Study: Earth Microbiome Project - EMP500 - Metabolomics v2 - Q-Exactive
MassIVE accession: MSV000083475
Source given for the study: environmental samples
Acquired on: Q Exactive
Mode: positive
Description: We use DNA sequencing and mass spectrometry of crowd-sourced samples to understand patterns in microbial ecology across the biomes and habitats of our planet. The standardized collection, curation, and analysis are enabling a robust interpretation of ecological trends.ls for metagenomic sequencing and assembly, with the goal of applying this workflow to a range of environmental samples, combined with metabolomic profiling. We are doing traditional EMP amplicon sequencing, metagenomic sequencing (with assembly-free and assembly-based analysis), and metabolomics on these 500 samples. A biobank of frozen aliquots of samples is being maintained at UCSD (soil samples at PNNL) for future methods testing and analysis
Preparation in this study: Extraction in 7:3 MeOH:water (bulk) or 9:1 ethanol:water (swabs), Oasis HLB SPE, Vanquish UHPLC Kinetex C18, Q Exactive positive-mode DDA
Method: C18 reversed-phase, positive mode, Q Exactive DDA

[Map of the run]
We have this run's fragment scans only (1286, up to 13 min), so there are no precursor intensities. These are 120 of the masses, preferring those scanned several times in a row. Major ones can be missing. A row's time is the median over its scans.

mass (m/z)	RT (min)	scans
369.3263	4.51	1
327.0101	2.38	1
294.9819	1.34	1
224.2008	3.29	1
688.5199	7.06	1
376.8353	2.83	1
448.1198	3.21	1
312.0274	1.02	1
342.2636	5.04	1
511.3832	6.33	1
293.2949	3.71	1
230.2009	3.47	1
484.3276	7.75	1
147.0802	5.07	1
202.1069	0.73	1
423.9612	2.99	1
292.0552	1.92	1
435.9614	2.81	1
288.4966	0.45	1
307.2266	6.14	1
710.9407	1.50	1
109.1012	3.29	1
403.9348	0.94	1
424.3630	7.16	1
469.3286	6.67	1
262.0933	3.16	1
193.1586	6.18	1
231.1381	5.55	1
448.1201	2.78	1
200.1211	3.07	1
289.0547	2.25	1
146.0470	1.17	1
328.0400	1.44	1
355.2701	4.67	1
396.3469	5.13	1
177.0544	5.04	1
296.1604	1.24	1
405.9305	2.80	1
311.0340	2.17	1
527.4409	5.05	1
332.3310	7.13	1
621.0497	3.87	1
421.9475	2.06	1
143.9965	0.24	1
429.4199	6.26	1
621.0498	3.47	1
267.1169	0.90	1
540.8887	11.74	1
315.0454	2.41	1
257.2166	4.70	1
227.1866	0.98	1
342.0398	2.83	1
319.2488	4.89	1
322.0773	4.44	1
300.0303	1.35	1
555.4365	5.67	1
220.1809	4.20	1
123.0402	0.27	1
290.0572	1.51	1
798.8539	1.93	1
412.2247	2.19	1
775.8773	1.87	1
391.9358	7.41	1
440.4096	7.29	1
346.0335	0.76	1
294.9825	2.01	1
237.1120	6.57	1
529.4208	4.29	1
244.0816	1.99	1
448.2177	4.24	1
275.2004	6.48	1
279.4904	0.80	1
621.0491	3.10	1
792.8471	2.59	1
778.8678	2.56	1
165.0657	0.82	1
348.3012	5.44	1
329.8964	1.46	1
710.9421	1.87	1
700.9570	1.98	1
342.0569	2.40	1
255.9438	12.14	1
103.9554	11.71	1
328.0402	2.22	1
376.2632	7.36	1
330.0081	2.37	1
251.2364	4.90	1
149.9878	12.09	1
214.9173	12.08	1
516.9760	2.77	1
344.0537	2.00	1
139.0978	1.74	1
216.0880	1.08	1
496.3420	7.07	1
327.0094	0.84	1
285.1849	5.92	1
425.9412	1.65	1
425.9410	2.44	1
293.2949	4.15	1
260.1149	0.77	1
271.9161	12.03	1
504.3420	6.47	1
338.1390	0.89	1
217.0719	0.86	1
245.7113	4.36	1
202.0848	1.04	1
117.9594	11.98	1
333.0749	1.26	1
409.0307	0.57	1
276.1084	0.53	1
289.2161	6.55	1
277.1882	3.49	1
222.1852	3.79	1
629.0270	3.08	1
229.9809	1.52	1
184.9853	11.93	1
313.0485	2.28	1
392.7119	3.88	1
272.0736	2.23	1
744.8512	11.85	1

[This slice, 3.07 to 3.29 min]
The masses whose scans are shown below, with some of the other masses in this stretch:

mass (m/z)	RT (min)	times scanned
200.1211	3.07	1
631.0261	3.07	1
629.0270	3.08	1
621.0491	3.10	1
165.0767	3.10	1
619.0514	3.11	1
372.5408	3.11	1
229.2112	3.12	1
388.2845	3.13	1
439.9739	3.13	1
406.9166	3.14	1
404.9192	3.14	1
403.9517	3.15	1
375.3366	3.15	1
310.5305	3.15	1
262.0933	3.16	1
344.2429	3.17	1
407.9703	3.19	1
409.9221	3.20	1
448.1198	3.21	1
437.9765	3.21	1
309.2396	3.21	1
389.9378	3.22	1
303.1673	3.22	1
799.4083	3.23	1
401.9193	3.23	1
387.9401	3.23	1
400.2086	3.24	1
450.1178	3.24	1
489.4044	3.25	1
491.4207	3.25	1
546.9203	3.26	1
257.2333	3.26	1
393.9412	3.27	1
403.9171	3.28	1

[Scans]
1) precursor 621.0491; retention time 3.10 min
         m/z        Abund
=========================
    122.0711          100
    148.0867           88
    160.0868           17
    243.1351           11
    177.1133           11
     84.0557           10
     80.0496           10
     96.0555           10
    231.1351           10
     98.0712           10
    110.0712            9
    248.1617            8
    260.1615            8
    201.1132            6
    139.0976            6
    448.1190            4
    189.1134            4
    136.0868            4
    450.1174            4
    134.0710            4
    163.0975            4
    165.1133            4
C22H25Br2N10O2+; most likely C22H24Br2N10O2 as [M+H]+. No structure assigned. The selected precursor is its M+2 isotope peak. Estimated probability 0.75.

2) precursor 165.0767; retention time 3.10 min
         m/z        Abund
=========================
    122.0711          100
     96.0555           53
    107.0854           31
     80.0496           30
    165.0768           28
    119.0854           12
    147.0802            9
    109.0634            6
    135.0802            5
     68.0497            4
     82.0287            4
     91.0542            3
C7H9N4O+; most likely C7H8N4O as [M+H]+. No structure assigned. Estimated probability 0.79.
Peaks:
68.0497 = C4H6N+ (C3H3N3O lost)
80.0496 = C5H6N+ (C2H3N3O lost)
96.0555 = C4H6N3+ (C3H3NO lost)
122.0711 = C6H8N3+ (HNCO lost)
165.0768 = C7H9N4O+ (precursor)

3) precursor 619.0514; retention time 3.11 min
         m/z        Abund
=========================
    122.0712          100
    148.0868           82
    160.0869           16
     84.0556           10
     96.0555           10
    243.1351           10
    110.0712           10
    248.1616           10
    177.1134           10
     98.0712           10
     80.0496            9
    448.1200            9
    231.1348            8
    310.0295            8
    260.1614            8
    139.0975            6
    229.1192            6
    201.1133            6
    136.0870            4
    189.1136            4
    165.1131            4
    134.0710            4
C22H25Br2N10O2+; most likely C22H24Br2N10O2 as [M+H]+. No structure assigned. Estimated probability 0.99.
Peaks:
80.0496 = C5H6N+
84.0556 = C3H6N3+
96.0555 = C4H6N3+
98.0712 = C4H8N3+
110.0712 = C5H8N3+
122.0712 = C6H8N3+
136.0870 = C7H10N3+
139.0975 = C6H11N4+
148.0868 = C8H10N3+
160.0869 = C9H10N3+
189.1136 = C10H13N4+
201.1133 = C11H13N4+
229.1192 = C11H13N6+
231.1348 = C11H15N6+
243.1351 = C12H15N6+
248.1616 = C11H18N7+
260.1614 = C12H18N7+
310.0295 = C11H13BrN5O+
448.1200 = C17H23BrN9O+
Structure candidates for C22H24Br2N10O2 [M+H]+, most likely first:
Sceptrin, N=c1[nH]cc(C2C(CNC(=O)c3cc(Br)c[nH]3)C(CNC(=O)c3cc(Br)c[nH]3)C2c2c[nH]c(=N)[nH]2)[nH]1, p=39%
Ageliferin, Nc1nc(C2c3[nH]c(N)nc3CC(CNC(=O)c3cc(Br)c[nH]3)C2CNC(=O)c2cc(Br)c[nH]2)c[nH]1, p=28%
Nc1ncc(C(CCNC(=O)c2cc(Br)c[nH]2)c2[nH]c(N)nc2C=CCNC(=O)c2cc(Br)c[nH]2)[nH]1, p=9%
none of these, p=24%

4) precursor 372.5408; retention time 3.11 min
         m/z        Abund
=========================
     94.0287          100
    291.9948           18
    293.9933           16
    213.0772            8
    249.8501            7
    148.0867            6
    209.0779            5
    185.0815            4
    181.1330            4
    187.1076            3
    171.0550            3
Fragments with one fitting formula: 148.0867 C8H10N3+, 94.0287 C5H4NO+.

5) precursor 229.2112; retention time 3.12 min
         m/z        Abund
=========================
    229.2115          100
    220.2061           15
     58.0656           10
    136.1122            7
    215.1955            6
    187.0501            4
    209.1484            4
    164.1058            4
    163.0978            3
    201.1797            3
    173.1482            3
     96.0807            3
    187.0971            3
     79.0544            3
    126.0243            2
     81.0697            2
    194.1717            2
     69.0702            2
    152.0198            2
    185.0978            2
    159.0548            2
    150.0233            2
Losses from the precursor: C2H4 to 201.1797, C4H8 to 173.1482.

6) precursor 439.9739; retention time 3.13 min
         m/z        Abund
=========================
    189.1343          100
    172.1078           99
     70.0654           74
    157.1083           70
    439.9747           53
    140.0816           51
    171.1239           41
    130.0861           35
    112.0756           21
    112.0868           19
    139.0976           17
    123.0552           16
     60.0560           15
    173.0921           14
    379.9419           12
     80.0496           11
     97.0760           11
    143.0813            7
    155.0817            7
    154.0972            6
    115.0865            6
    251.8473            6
Fragments with one fitting formula: 173.0921 C7H13N2O3+, 172.1078 C7H14N3O2+, 171.1239 C7H15N4O+, 157.1083 C6H13N4O+, 155.0817 C7H11N2O2+, 154.0972 C7H12N3O+, 143.0813 C6H11N2O2+, 140.0816 C6H10N3O+, 139.0976 C6H11N4+, 130.0861 C6H12NO2+, 123.0552 C6H7N2O+, 115.0865 C5H11N2O+, 112.0868 C5H10N3+, 112.0756 C6H10NO+, 97.0760 C5H9N2+, 80.0496 C5H6N+, 70.0654 C4H8N+. Often a marker: 70.0654 (proline immonium); isomers are possible.

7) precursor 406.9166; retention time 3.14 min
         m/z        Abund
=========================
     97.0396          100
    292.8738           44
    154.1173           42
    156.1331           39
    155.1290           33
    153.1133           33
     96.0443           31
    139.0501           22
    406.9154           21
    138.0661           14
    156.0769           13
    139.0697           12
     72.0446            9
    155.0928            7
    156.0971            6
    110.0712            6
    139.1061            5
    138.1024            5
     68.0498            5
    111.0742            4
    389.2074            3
Fragments with one fitting formula: 156.0769 C6H10N3O2+, 155.1290 C7H15N4+, 155.0928 C6H11N4O+, 153.1133 C7H13N4+, 139.0501 C6H7N2O2+, 138.0661 C6H8N3O+, 110.0712 C5H8N3+, 97.0396 C4H5N2O+, 96.0443 C5H6NO+, 72.0446 C3H6NO+.

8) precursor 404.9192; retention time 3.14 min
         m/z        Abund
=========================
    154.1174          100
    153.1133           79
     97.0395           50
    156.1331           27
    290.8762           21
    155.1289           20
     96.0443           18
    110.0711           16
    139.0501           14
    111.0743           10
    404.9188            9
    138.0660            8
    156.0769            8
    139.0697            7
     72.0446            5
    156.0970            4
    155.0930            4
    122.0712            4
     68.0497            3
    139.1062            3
Fragments with one fitting formula: 156.0769 C6H10N3O2+, 155.1289 C7H15N4+, 153.1133 C7H13N4+, 139.0501 C6H7N2O2+, 138.0660 C6H8N3O+, 110.0711 C5H8N3+, 97.0395 C4H5N2O+, 96.0443 C5H6NO+. Often a marker: 110.0711 (histidine immonium); isomers are possible.

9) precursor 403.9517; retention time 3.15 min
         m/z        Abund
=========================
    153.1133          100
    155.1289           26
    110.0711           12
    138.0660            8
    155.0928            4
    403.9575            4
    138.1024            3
Fragments with one fitting formula: 155.1289 C7H15N4+, 153.1133 C7H13N4+, 138.0660 C6H8N3O+, 110.0711 C5H8N3+.

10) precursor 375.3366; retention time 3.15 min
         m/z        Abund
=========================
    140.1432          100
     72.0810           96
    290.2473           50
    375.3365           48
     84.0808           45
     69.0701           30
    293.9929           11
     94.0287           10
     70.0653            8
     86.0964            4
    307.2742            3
C24H43N2O+; most likely C24H42N2O as [M+H]+. No structure assigned. Estimated probability 0.85.
Peaks:
69.0701 = C5H9+
70.0653 = C4H8N+
72.0810 = C4H10N+
84.0808 = C5H10N+
94.0287 = C5H4NO+
140.1432 = C9H18N+
290.2473 = C19H32NO+ (C5H11N lost)
375.3365 = C24H43N2O+ (precursor)

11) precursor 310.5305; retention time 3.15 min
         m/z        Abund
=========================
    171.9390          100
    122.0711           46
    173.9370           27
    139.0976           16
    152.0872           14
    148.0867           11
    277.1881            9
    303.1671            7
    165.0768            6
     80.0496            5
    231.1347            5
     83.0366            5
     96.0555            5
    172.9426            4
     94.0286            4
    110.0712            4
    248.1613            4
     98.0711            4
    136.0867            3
Unknown.

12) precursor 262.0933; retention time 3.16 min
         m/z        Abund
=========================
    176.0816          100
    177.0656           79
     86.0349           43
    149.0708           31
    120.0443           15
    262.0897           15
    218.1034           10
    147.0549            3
C11H12N5O3+; most likely C11H11N5O3 as [M+H]+. No structure assigned. Estimated probability 0.90.
Peaks:
120.0443 = C7H6NO+
149.0708 = C8H9N2O+
176.0816 = C9H10N3O+ (C2H2N2O2 lost)
177.0656 = C9H9N2O2+ (C2H3N3O lost)
218.1034 = C10H12N5O+ (CO2 lost)

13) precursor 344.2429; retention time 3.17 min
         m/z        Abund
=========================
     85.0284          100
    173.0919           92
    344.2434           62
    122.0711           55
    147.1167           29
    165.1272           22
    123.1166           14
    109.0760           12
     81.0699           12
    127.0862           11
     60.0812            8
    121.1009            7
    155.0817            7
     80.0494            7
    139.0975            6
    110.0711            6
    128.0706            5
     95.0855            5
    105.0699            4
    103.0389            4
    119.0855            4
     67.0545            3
Fragments are those of a acylcarnitine. Mass fits CAR 11:1;O, C18H33NO5, as [M+H]+.
Peaks:
60.0812 = C3H10N+
80.0494 = C5H6N+
81.0699 = C6H9+
85.0284 = C4H5O2+
95.0855 = C7H11+
121.1009 = C9H13+
123.1166 = C9H15+
128.0706 = C6H10NO2+
147.1167 = C11H15+
165.1272 = C11H17O+
344.2434 = C18H34NO5+ (precursor)

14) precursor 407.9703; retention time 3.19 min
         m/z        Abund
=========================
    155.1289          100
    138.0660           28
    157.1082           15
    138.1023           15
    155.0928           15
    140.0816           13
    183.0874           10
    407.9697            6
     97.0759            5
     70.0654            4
Fragments with one fitting formula: 157.1082 C6H13N4O+, 155.1289 C7H15N4+, 155.0928 C6H11N4O+, 140.0816 C6H10N3O+, 138.1023 C7H12N3+, 138.0660 C6H8N3O+.

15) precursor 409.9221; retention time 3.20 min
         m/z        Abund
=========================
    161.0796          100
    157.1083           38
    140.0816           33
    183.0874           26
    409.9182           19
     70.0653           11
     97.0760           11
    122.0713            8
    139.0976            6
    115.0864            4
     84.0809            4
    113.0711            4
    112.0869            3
[M+Na]+ of C11H11Br2N5O; best candidate, uncertain: Oroidin - CASMI2016 Category 1 - Challenge 7, Nc1nc(C=CCNC(=O)c2cc(Br)c(Br)[nH]2)c[nH]1. Another ion of the same compound would help confirm this. Estimated probability 0.51.
Peaks:
70.0653 = C4H8N+
84.0809 = C5H10N+
97.0760 = C5H9N2+
115.0864 = C5H11N2O+
122.0713 = C6H8N3+
139.0976 = C6H11N4+
140.0816 = C6H10N3O+
161.0796 = C6H10N4Na+
409.9182 = C11H11Br2N5NaO+ (precursor)

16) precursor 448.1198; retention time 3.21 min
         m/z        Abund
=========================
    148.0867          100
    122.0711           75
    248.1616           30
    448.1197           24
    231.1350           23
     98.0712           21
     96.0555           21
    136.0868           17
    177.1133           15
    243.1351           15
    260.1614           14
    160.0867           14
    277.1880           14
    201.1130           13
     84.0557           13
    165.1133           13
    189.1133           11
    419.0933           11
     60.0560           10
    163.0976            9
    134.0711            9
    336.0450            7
C17H23BrN9O+; most likely C17H22BrN9O as [M+H]+. No structure assigned. Estimated probability 0.78.
Peaks:
84.0557 = C3H6N3+
96.0555 = C4H6N3+
98.0712 = C4H8N3+
122.0711 = C6H8N3+
134.0711 = C7H8N3+
136.0868 = C7H10N3+
148.0867 = C8H10N3+
160.0867 = C9H10N3+
163.0976 = C8H11N4+
165.1133 = C8H13N4+
189.1133 = C10H13N4+
201.1130 = C11H13N4+
231.1350 = C11H15N6+
243.1351 = C12H15N6+
248.1616 = C11H18N7+
260.1614 = C12H18N7+
277.1880 = C12H21N8+
336.0450 = C13H15BrN5O+
419.0933 = C16H20BrN8O+ (CH3N lost)
448.1197 = C17H23BrN9O+ (precursor)
Structure candidates for C17H22BrN9O [M+H]+, most likely first:
NCC1C(CNC(=O)c2cc(Br)c[nH]2)C(c2cnc(N)[nH]2)C1c1cnc(N)[nH]1 (in silico), p=11%
NCC1C(c2cnc(N)[nH]2)C(CNC(=O)c2cc(Br)c[nH]2)C1c1cnc(N)[nH]1 (in silico), p=3%
none of these, p=86%

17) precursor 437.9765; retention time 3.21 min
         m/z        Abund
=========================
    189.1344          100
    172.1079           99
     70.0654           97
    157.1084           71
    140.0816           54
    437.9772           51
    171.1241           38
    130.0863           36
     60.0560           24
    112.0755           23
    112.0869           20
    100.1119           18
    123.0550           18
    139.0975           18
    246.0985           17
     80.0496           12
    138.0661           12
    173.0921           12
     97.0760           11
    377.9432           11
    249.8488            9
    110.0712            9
Fragments with one fitting formula: 173.0921 C7H13N2O3+, 172.1079 C7H14N3O2+, 171.1241 C7H15N4O+, 157.1084 C6H13N4O+, 140.0816 C6H10N3O+, 139.0975 C6H11N4+, 138.0661 C6H8N3O+, 130.0863 C6H12NO2+, 123.0550 C6H7N2O+, 112.0869 C5H10N3+, 112.0755 C6H10NO+, 110.0712 C5H8N3+, 100.1119 C6H14N+, 97.0760 C5H9N2+, 80.0496 C5H6N+, 70.0654 C4H8N+. Often a marker: 70.0654 (proline immonium); isomers are possible.

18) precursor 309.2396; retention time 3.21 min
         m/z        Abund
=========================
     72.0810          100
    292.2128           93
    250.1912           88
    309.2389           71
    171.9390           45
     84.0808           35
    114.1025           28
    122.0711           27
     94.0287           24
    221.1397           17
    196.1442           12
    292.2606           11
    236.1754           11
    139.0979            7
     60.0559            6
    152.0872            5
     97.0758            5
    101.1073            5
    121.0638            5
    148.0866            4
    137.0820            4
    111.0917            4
Tentative composition C15H29N6O+. Estimated probability 0.57.
Peaks:
72.0810 = C4H10N+
84.0808 = C5H10N+
94.0287 = C5H4NO+
97.0758 = C5H9N2+
101.1073 = C5H13N2+
111.0917 = C6H11N2+
114.1025 = C5H12N3+
121.0638 = C8H9O+
122.0711 = C6H8N3+
137.0820 = C6H9N4+
139.0979 = C6H11N4+
148.0866 = C8H10N3+
196.1442 = C10H18N3O+
236.1754 = C13H22N3O+ (C2H7N3 lost)
250.1912 = C14H24N3O+ (CH5N3 lost)
292.2128 = C15H26N5O+ (NH3 lost)
309.2389 = C15H29N6O+ (precursor)

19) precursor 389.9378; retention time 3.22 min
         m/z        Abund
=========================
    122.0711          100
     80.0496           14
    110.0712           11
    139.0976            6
Fragments with one fitting formula: 139.0976 C6H11N4+, 122.0711 C6H8N3+, 110.0712 C5H8N3+, 80.0496 C5H6N+.

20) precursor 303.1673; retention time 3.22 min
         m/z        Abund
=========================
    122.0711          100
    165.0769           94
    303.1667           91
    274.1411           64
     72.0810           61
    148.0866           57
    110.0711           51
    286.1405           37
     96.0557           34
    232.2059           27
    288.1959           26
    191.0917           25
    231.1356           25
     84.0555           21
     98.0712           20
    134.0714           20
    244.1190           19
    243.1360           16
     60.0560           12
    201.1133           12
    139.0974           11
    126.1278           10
C13H19N8O+; most likely C13H18N8O as [M+H]+. No structure assigned. Estimated probability 0.91.
Peaks:
72.0810 = C4H10N+
84.0555 = C3H6N3+
96.0557 = C4H6N3+
98.0712 = C4H8N3+
110.0711 = C5H8N3+
122.0711 = C6H8N3+
126.1278 = C8H16N+
134.0714 = C7H8N3+
139.0974 = C6H11N4+
148.0866 = C8H10N3+
165.0769 = C7H9N4O+
191.0917 = C9H11N4O+
201.1133 = C11H13N4+
231.1356 = C11H15N6+ (C2H4N2O lost)
244.1190 = C12H14N5O+ (CH5N3 lost)
274.1411 = C12H16N7O+ (CH3N lost)
286.1405 = C13H16N7O+ (NH3 lost)
303.1667 = C13H19N8O+ (precursor)

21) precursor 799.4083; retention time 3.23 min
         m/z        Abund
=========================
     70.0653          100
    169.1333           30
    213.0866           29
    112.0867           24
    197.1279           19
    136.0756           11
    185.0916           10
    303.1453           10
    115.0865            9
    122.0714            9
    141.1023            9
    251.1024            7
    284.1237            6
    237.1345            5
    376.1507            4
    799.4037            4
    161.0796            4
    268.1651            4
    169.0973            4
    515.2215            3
Fragments with one fitting formula: 169.1333 C9H17N2O+, 141.1023 C7H13N2O+, 136.0756 C8H10NO+, 122.0714 C6H8N3+, 115.0865 C5H11N2O+, 112.0867 C5H10N3+, 70.0653 C4H8N+. Often a marker: 70.0653 (proline immonium); isomers are possible.

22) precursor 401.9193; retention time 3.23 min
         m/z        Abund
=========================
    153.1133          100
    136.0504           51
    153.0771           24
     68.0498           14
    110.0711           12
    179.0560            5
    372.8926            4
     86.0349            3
Tentative composition C11H10Br2N5O2+. Estimated probability 0.89.
Peaks:
68.0498 = C4H6N+
110.0711 = C5H8N3+
136.0504 = C6H6N3O+
153.0771 = C6H9N4O+
179.0560 = C7H7N4O2+

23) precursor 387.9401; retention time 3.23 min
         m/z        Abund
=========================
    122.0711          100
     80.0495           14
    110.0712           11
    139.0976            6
Putatively Oroidin - CASMI2016 Category 1 - Challenge 7 (C11H11Br2N5O, [M+H]+): C(=Cc1c[nH]c(N)n1)CNC(=O)c1cc(Br)c(Br)[nH]1.
Peaks:
80.0495 = C5H6N+
110.0712 = C5H8N3+
122.0711 = C6H8N3+
139.0976 = C6H11N4+

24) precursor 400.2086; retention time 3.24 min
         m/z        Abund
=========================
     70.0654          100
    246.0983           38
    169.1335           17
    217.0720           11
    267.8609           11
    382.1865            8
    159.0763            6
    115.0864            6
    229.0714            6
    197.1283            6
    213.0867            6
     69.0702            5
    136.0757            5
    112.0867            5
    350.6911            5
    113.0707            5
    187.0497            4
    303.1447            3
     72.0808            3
Fragments with one fitting formula: 169.1335 C9H17N2O+, 159.0763 C6H11N2O3+, 136.0757 C8H10NO+, 115.0864 C5H11N2O+, 112.0867 C5H10N3+, 70.0654 C4H8N+, 69.0702 C5H9+. Often a marker: 70.0654 (proline immonium); isomers are possible. Formula candidates: C19H34N3O2S2+ 0.16.

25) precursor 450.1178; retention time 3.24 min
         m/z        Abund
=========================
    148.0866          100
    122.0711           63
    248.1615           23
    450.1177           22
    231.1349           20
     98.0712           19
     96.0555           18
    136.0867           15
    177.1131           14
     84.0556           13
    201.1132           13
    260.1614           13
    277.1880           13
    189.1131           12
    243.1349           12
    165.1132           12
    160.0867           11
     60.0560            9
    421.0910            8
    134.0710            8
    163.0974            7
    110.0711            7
Fragments with one fitting formula: 165.1132 C8H13N4+, 163.0974 C8H11N4+, 160.0867 C9H10N3+, 148.0866 C8H10N3+, 136.0867 C7H10N3+, 134.0710 C7H8N3+, 122.0711 C6H8N3+, 110.0711 C5H8N3+, 98.0712 C4H8N3+, 96.0555 C4H6N3+, 84.0556 C3H6N3+. Formula candidates: C17H20N7O6S+ 0.16.

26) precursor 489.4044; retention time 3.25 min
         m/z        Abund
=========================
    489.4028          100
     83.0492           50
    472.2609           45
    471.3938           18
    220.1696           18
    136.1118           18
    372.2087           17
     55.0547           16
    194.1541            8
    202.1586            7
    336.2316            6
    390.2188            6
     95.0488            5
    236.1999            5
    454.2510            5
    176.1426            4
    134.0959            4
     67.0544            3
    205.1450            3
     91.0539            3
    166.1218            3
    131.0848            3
Tentative composition C30H53N2O3+. Estimated probability 0.73.
Peaks:
55.0547 = C4H7+
67.0544 = C5H7+
83.0492 = C5H7O+
91.0539 = C7H7+
95.0488 = C6H7O+
131.0848 = C10H11+
134.0959 = C9H12N+
136.1118 = C9H14N+
166.1218 = C10H16NO+
176.1426 = C12H18N+
194.1541 = C12H20NO+
202.1586 = C14H20N+
220.1696 = C14H22NO+
236.1999 = C15H26NO+
471.3938 = C30H51N2O2+ (H2O lost)
489.4028 = C30H53N2O3+ (precursor)
Structure candidates for C30H52N2O3 [M+H]+, most likely first:
2,29-diaminotriaconta-5,9,11,14,17,20-hexaene-3,8,28-triol, CC(N)C(O)CC=CCC(O)C=CC=CCC=CCC=CCC=CCCCCCCC(O)C(C)N, p=14%
none of these, p=86%

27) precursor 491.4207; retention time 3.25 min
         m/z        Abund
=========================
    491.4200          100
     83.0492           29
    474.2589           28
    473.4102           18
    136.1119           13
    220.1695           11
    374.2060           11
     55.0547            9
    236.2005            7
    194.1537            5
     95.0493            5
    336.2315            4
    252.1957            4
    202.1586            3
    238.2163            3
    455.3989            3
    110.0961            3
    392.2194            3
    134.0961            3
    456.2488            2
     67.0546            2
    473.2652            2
Tentative composition C30H55N2O3+. Estimated probability 0.61.
Peaks:
55.0547 = C4H7+
67.0546 = C5H7+
83.0492 = C5H7O+
95.0493 = C6H7O+
110.0961 = C7H12N+
134.0961 = C9H12N+
136.1119 = C9H14N+
194.1537 = C12H20NO+
202.1586 = C14H20N+
220.1695 = C14H22NO+
236.2005 = C15H26NO+
238.2163 = C15H28NO+
252.1957 = C15H26NO2+
455.3989 = C30H51N2O+ (2 H2O lost)
473.4102 = C30H53N2O2+ (H2O lost)
491.4200 = C30H55N2O3+ (precursor)

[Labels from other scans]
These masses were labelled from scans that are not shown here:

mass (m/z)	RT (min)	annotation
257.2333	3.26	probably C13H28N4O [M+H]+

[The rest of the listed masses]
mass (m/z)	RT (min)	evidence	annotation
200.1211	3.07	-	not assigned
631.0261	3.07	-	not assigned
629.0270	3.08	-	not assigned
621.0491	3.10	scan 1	perhaps an isotope peak of C22H25Br2N10O2+
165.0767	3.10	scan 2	probably C7H8N4O [M+H]+
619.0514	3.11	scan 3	probably C22H24Br2N10O2 [M+H]+
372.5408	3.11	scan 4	not assigned
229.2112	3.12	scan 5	not assigned
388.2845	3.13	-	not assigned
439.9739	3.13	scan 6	not assigned
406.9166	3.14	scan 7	not assigned
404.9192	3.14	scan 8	not assigned
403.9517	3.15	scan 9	not assigned
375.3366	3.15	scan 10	probably C24H42N2O [M+H]+
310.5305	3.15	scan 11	not assigned
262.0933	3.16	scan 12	probably C11H11N5O3 [M+H]+
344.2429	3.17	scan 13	CAR 11:1;O, C18H33NO5 [M+H]+
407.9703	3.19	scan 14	not assigned
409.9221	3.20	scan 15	tentatively Oroidin - CASMI2016 Category 1 - Challenge 7, C11H11Br2N5O [M+Na]+
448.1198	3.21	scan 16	probably C17H22BrN9O [M+H]+
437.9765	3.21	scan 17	not assigned
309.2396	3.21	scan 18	tentatively C15H29N6O+
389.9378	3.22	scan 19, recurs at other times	not assigned (perhaps background, or a peak's tail)
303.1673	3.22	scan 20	probably C13H18N8O [M+H]+
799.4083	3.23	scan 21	not assigned
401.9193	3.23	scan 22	tentatively C11H10Br2N5O2+
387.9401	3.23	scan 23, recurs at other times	putatively Oroidin - CASMI2016 Category 1 - Challenge 7, C11H11Br2N5O [M+H]+ (perhaps background, or a peak's tail)
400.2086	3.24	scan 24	not assigned
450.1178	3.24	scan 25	not assigned
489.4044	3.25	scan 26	tentatively C30H53N2O3+
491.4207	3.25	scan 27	tentatively C30H55N2O3+
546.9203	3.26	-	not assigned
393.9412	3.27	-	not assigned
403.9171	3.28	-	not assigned